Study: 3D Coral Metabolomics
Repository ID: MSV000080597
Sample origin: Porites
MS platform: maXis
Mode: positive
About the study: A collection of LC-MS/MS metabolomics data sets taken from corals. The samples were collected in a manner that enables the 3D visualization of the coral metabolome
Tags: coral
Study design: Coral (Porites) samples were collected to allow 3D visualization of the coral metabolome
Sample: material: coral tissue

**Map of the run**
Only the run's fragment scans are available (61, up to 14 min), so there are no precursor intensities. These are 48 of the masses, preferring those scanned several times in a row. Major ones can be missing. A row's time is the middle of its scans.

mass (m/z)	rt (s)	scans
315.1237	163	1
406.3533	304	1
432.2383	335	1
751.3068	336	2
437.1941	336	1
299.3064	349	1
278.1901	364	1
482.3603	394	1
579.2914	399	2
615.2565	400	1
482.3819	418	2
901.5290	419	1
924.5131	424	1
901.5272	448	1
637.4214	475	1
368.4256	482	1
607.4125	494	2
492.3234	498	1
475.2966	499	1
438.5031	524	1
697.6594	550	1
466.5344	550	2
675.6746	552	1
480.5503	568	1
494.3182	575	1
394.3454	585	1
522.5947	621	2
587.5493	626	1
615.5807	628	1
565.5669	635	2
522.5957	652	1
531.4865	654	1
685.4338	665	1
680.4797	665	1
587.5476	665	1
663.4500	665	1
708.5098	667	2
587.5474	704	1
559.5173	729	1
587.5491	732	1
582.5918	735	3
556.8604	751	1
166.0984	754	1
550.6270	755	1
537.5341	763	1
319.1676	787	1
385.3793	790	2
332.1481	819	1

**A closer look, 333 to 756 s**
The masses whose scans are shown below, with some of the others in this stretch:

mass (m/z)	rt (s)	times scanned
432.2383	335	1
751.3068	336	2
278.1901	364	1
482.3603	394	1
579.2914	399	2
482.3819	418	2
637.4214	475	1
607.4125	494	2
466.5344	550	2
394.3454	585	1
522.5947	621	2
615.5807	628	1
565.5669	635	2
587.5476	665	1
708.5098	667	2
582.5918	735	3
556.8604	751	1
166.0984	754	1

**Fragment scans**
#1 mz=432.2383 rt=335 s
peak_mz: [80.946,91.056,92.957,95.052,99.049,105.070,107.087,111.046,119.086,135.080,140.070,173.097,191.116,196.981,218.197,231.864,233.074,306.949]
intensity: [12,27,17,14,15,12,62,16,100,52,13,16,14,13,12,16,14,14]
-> Tentative composition C24H34NO6+. This ion alone may not settle the call.

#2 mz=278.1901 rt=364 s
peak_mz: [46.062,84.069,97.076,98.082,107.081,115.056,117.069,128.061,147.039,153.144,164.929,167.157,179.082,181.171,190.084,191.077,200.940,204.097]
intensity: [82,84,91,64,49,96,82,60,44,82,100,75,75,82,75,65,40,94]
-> Tentative composition C20H24N+. Some main peaks are unassigned, so the spectrum may be mixed.

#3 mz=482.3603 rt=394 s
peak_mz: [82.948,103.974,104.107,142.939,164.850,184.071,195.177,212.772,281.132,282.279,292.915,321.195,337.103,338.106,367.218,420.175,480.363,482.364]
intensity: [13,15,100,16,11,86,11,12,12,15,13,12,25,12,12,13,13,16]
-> Low-mass fragments fit 104.107 C5H14NO+. Possible markers: 104.107 (choline). No formula scored well. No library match.

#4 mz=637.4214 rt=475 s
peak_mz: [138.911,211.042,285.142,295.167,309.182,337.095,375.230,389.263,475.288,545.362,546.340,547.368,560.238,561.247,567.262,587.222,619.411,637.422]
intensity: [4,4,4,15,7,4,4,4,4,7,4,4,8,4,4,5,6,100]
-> Losses from the precursor: H2O to 619.411. No formula scored well. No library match.

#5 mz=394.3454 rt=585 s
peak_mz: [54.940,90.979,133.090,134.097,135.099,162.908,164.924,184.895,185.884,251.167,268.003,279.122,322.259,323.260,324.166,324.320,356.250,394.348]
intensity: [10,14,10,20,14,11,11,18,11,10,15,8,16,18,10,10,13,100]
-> Tentatively DODPA, CC(C)(C)CC(C)(C)c1ccc(Nc2ccc(C(C)(C)CC(C)(C)C)cc2)cc1 or a related isomer (C28H43N, [M+H]+).

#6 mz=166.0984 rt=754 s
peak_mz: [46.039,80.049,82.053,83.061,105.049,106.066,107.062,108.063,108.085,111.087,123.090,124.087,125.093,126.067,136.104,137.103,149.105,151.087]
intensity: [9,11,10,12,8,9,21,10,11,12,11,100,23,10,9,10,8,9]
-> Losses from the precursor: C2H2O to 124.087. Low-mass fragments fit 106.066 C7H8N+, 83.061 C4H7N2+. No formula scored well. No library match.

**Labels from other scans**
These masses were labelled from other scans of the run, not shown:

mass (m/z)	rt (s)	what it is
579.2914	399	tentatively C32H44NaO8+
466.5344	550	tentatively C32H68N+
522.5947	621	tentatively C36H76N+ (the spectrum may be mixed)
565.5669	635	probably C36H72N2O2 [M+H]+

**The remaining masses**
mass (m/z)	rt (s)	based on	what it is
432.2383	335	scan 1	tentatively C24H34NO6+
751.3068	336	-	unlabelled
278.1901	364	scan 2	tentatively C20H24N+ (the spectrum may be mixed)
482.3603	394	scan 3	unlabelled
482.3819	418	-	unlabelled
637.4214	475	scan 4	unlabelled
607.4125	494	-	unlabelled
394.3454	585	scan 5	tentatively DODPA or an isomer, C28H43N [M+H]+, usually a lab contaminant
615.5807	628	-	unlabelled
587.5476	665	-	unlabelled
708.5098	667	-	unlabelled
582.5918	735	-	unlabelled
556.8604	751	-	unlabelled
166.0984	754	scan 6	unlabelled